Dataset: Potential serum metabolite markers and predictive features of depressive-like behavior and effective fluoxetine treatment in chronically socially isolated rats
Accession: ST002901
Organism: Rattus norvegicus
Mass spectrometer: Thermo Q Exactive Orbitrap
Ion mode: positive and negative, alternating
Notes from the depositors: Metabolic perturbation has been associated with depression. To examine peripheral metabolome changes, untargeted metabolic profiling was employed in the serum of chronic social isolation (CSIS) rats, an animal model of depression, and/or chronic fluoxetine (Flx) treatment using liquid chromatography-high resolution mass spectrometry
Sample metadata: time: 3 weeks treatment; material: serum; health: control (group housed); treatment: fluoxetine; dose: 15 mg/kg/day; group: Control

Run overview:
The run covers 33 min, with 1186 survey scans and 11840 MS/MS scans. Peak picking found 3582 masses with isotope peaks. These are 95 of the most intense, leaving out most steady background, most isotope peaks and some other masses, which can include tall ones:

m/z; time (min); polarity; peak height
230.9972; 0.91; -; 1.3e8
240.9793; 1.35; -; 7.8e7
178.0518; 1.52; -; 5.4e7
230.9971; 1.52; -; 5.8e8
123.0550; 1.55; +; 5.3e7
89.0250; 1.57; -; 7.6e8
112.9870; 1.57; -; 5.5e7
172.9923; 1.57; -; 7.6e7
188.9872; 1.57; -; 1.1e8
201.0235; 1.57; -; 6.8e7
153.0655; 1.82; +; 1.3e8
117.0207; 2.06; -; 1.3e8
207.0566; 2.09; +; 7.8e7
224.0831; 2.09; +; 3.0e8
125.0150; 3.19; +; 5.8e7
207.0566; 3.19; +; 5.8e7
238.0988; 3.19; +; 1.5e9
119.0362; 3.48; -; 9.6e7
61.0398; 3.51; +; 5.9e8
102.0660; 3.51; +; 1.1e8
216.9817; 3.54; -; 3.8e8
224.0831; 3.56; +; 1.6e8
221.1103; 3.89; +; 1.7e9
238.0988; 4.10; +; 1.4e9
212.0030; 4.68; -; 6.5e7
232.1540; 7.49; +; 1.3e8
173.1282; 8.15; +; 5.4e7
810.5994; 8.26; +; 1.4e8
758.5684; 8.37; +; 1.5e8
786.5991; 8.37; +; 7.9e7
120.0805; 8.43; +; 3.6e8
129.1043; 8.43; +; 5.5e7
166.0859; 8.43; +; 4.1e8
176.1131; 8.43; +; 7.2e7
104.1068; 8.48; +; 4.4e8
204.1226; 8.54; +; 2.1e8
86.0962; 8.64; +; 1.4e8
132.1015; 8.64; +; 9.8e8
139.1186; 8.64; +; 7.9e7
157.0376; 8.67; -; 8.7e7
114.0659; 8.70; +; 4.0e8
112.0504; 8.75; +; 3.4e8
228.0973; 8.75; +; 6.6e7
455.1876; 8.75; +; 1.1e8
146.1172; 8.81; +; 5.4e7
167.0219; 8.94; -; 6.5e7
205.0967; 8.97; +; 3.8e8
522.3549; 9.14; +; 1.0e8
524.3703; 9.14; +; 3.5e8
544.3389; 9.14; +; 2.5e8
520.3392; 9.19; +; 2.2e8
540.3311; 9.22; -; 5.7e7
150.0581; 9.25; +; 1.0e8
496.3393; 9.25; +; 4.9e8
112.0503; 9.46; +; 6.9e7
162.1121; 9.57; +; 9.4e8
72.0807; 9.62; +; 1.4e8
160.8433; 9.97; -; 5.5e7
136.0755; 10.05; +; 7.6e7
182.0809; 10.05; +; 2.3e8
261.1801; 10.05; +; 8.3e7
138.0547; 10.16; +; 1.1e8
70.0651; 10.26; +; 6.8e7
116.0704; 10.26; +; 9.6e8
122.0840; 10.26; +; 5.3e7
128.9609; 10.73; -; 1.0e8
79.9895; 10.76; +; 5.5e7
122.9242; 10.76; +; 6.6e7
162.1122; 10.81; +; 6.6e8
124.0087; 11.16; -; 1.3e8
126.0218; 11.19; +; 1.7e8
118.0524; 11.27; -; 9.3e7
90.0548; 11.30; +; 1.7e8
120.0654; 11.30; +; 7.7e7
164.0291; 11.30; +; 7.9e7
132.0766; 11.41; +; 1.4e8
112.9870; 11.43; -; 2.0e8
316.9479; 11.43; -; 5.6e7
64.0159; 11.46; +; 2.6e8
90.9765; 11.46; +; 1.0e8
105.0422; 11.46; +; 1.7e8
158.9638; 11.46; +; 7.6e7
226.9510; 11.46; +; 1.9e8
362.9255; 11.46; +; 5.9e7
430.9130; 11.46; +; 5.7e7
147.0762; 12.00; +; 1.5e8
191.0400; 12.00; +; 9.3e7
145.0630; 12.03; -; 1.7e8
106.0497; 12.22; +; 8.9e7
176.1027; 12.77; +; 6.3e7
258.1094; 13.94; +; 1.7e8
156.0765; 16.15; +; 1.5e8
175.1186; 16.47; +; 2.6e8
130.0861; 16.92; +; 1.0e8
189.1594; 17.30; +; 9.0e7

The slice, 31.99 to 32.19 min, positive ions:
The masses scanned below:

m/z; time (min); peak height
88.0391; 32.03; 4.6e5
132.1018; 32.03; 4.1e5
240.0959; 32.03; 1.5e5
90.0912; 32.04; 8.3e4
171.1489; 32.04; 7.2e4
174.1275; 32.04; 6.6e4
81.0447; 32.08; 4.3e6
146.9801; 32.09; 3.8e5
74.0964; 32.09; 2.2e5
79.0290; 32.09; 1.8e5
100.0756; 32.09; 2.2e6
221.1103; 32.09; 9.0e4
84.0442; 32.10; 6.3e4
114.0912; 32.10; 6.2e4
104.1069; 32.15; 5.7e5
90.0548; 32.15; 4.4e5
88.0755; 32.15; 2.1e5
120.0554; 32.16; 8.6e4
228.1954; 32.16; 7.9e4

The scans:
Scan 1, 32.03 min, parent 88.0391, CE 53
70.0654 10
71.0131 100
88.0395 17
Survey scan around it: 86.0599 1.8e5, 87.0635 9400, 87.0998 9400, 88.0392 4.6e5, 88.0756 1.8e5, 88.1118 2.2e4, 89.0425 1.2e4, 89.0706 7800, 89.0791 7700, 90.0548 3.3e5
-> Ion formula C3H6NO2+; adduct and structure open. Confidence 1.00.
Annotated peaks: 71.0131 C3H3O2+ (loss of NH3) | 88.0395 precursor

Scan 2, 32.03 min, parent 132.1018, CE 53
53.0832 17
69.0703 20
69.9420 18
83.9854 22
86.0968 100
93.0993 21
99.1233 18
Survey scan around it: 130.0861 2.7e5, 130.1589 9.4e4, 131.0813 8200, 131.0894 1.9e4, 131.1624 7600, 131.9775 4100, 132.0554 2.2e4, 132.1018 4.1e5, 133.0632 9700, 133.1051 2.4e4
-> Likely formula C6H13NO2 ([M+H]+, ion C6H14NO2+). Confidence 0.95.
Annotated peaks: 69.0703 C5H9+ (loss of CH5NO2) | 86.0968 C5H12N+ (loss of CH2O2)

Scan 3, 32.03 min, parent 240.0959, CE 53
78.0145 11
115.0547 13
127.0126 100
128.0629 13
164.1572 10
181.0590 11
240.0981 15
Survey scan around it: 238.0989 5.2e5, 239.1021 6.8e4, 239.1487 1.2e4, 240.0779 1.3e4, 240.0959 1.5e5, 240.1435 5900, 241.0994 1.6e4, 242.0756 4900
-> Ion formula C13H17ClNO+; adduct and structure open. The selected precursor is its M+2 isotope peak.

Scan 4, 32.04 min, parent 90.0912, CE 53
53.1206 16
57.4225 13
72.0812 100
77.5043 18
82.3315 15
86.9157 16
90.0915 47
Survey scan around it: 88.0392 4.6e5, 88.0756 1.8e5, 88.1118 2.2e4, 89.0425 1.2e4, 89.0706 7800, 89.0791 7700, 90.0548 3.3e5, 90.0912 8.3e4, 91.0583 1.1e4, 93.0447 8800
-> Likely formula C4H11NO ([M+H]+, ion C4H12NO+). This scan alone may not settle the call. Confidence 0.71. The spectrum may be mixed.
Structure candidates for C4H11NO [M+H]+, most likely first: Dimethylethanolamine, CN(C)CCO: 37% | 2-(ethylamino)ethanol, CCNCCO: 8% | propan-2-yloxymethanamine, CC(C)OCN: 4% | something else: 51%
Annotated peaks: 72.0812 C4H10N+ (loss of H2O) | 90.0915 precursor

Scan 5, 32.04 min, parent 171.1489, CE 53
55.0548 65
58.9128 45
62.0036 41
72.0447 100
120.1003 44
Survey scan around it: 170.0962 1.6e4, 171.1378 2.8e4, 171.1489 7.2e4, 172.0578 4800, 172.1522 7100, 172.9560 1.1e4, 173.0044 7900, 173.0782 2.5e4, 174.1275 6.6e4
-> Ion formula C9H19N2O+; adduct and structure open. Confidence 0.95.
Structure candidates for C9H18N2O [M+H]+, most likely first: 3-Cyclohexyl-1,1-dimethylurea, CN(C)C(=O)NC1CCCCC1: 20% | something else: 80%
Annotated peaks: 55.0548 C4H7+ | 72.0447 C3H6NO+ (loss of C6H13N)

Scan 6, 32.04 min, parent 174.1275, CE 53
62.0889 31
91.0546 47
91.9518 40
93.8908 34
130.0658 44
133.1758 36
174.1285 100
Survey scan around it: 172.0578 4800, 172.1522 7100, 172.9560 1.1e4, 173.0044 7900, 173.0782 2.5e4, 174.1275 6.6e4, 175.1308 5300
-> Likely formula C12H15N ([M+H]+, ion C12H16N+).

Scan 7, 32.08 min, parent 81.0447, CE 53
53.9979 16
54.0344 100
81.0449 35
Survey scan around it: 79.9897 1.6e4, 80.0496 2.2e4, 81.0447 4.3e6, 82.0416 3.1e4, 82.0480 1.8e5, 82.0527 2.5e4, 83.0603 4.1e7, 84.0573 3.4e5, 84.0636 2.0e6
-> Likely formula C4H4N2 ([M+H]+, ion C4H5N2+). Confidence 0.88.
Structure candidates for C4H4N2 [M+H]+, most likely first: Pyrimidine, c1cncnc1: 29% | Pyridazine, c1ccnnc1: 7% | Pyrazine, c1cnccn1: 7% | something else: 57%
Annotated peaks: 54.0344 C3H4N+ (loss of HCN) | 81.0449 precursor

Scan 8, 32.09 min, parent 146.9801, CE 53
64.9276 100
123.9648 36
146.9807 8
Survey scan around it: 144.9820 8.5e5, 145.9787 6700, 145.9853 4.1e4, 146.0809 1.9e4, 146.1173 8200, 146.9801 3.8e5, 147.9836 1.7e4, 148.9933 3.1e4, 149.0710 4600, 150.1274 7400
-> Likely inorganic or metal-containing ion. Confidence 0.65.

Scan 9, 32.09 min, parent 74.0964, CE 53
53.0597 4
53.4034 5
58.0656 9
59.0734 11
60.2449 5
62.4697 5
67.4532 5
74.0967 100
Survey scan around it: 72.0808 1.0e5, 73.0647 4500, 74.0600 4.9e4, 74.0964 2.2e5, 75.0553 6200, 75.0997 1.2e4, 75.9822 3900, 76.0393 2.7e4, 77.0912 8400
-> Likely formula C4H11N ([M+H]+, ion C4H12N+).

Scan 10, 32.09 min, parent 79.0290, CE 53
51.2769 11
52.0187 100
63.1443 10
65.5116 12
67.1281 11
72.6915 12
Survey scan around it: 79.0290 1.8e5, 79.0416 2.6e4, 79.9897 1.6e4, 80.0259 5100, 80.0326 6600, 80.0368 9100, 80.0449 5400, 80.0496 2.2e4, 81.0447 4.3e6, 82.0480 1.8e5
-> Likely formula C4H2N2 ([M+H]+, ion C4H3N2+). This scan alone may not settle the call. Confidence 0.80.
Structure candidates for C4H2N2 [M+H]+, most likely first: fumaronitrile, N#CC=CC#N: 37% | something else: 63%
Annotated peaks: 52.0187 C3H2N+ (loss of HCN)

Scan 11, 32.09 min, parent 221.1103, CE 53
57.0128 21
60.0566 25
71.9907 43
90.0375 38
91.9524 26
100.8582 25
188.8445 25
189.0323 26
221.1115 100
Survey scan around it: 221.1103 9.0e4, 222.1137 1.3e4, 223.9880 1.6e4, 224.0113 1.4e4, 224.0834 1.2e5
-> Tentatively Xylazine, Cc1cccc(C)c1NC1=NCCCS1 (C12H16N2S, [M+H]+).

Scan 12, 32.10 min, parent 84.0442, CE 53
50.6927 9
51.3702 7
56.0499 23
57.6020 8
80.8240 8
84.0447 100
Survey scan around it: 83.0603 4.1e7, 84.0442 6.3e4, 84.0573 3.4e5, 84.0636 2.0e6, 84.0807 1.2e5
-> Ion formula C4H6NO+; adduct and structure open. This scan alone may not settle the call. The spectrum may be mixed.

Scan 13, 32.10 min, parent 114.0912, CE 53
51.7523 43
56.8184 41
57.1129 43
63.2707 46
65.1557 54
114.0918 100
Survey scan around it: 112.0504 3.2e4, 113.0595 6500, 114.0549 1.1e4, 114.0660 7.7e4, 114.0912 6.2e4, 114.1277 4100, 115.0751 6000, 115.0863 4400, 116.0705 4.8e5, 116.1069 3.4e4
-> Best ion formula, uncertain: C6H12NO+. This scan alone may not settle the call. Much of the strong signal is not assigned to this ion. The spectrum may be mixed.

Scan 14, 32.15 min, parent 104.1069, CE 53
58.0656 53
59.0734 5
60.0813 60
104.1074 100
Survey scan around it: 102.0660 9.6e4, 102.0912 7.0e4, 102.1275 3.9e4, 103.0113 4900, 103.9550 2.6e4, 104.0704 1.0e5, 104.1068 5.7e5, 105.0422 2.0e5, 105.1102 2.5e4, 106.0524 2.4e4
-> Tentatively Choline, C[N+](C)(C)CCO (C5H14NO, [M]+). Confidence 0.67.
Structure candidates for C5H14NO [M]+, most likely first: Choline, C[N+](C)(C)CCO: 67% | something else: 33%
Annotated peaks: 58.0656 C3H8N+ (loss of C2H6O) | 60.0813 C3H10N+ (loss of C2H4O) | 104.1074 precursor

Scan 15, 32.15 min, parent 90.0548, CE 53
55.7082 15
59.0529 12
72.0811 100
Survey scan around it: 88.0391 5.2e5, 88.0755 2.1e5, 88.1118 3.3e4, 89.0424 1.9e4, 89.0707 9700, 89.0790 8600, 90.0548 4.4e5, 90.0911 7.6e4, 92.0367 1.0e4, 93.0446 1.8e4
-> Ion formula C3H8NO2+; adduct and structure open. This scan alone may not settle the call. Much of the strong signal is not assigned to this ion.

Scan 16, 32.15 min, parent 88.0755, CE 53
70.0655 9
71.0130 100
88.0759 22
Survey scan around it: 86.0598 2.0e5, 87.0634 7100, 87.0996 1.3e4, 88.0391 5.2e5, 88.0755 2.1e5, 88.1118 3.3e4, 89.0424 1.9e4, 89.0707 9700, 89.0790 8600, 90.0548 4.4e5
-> Best ion formula, uncertain: C4H10NO+. Much of the strong signal is not assigned to this ion. The spectrum may be mixed.

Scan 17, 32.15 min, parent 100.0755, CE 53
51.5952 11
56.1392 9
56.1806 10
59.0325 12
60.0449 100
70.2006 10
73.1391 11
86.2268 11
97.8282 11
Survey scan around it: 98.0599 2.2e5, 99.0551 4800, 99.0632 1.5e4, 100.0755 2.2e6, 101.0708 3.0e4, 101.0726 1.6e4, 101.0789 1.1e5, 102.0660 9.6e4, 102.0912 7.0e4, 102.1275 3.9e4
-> Ion formula C5H10NO+; adduct and structure open. Confidence 0.99.
Annotated peaks: 60.0449 C2H6NO+ (loss of C3H4)

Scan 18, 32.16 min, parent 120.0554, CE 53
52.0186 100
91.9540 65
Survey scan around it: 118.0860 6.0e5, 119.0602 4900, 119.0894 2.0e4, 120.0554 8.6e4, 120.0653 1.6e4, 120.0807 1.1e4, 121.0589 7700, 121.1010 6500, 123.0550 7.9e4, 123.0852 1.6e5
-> Best ion formula, uncertain: C6H6N3+. Confidence 0.74.
Annotated peaks: 52.0186 C3H2N+ (loss of C3H4N2)

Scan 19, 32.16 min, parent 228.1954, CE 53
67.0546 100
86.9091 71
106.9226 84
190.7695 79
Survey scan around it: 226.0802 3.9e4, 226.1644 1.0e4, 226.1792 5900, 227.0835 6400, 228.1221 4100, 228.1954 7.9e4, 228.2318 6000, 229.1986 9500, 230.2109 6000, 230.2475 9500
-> Ion formula C13H26NO2+; adduct and structure open. Much of the strong signal is not assigned to this ion.

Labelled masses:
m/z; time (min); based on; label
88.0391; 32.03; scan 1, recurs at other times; C3H6NO2+ (perhaps background, or a peak's tail)
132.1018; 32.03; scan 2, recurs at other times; probably C6H13NO2 [M+H]+ (perhaps background, or a peak's tail)
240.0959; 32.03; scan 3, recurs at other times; perhaps an isotope peak of C13H17ClNO+ (perhaps background, or a peak's tail)
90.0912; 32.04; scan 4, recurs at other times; probably C4H11NO [M+H]+ (the spectrum may be mixed) (perhaps background, or a peak's tail)
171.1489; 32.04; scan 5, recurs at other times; C9H19N2O+ (perhaps background, or a peak's tail)
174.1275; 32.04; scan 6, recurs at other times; probably C12H15N [M+H]+ (perhaps background, or a peak's tail)
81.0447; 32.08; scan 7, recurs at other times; probably C4H4N2 [M+H]+ (perhaps background, or a peak's tail)
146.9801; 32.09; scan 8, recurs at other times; probably an inorganic or metal-containing ion (perhaps background, or a peak's tail)
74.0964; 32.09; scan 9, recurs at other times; probably C4H11N [M+H]+ (perhaps background, or a peak's tail)
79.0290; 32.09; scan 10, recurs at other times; probably C4H2N2 [M+H]+ (perhaps background, or a peak's tail)
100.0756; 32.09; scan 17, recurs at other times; C5H10NO+ (perhaps background, or a peak's tail)
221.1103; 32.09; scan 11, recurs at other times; tentatively Xylazine, C12H16N2S [M+H]+ (perhaps background, or a peak's tail)
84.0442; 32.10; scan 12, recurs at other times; probably C4H6NO+ (the spectrum may be mixed) (perhaps background, or a peak's tail)
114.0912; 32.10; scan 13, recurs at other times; tentatively C6H12NO+ (the spectrum may be mixed) (perhaps background, or a peak's tail)
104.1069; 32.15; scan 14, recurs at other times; tentatively Choline, C5H14NO [M]+ (perhaps background, or a peak's tail)
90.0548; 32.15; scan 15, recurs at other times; probably C3H8NO2+ (the spectrum may be mixed) (perhaps background, or a peak's tail)
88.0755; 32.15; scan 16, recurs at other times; tentatively C4H10NO+ (the spectrum may be mixed) (perhaps background, or a peak's tail)
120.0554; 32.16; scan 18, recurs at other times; tentatively C6H6N3+ (perhaps background, or a peak's tail)
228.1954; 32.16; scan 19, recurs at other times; probably C13H26NO2+ (the spectrum may be mixed) (perhaps background, or a peak's tail)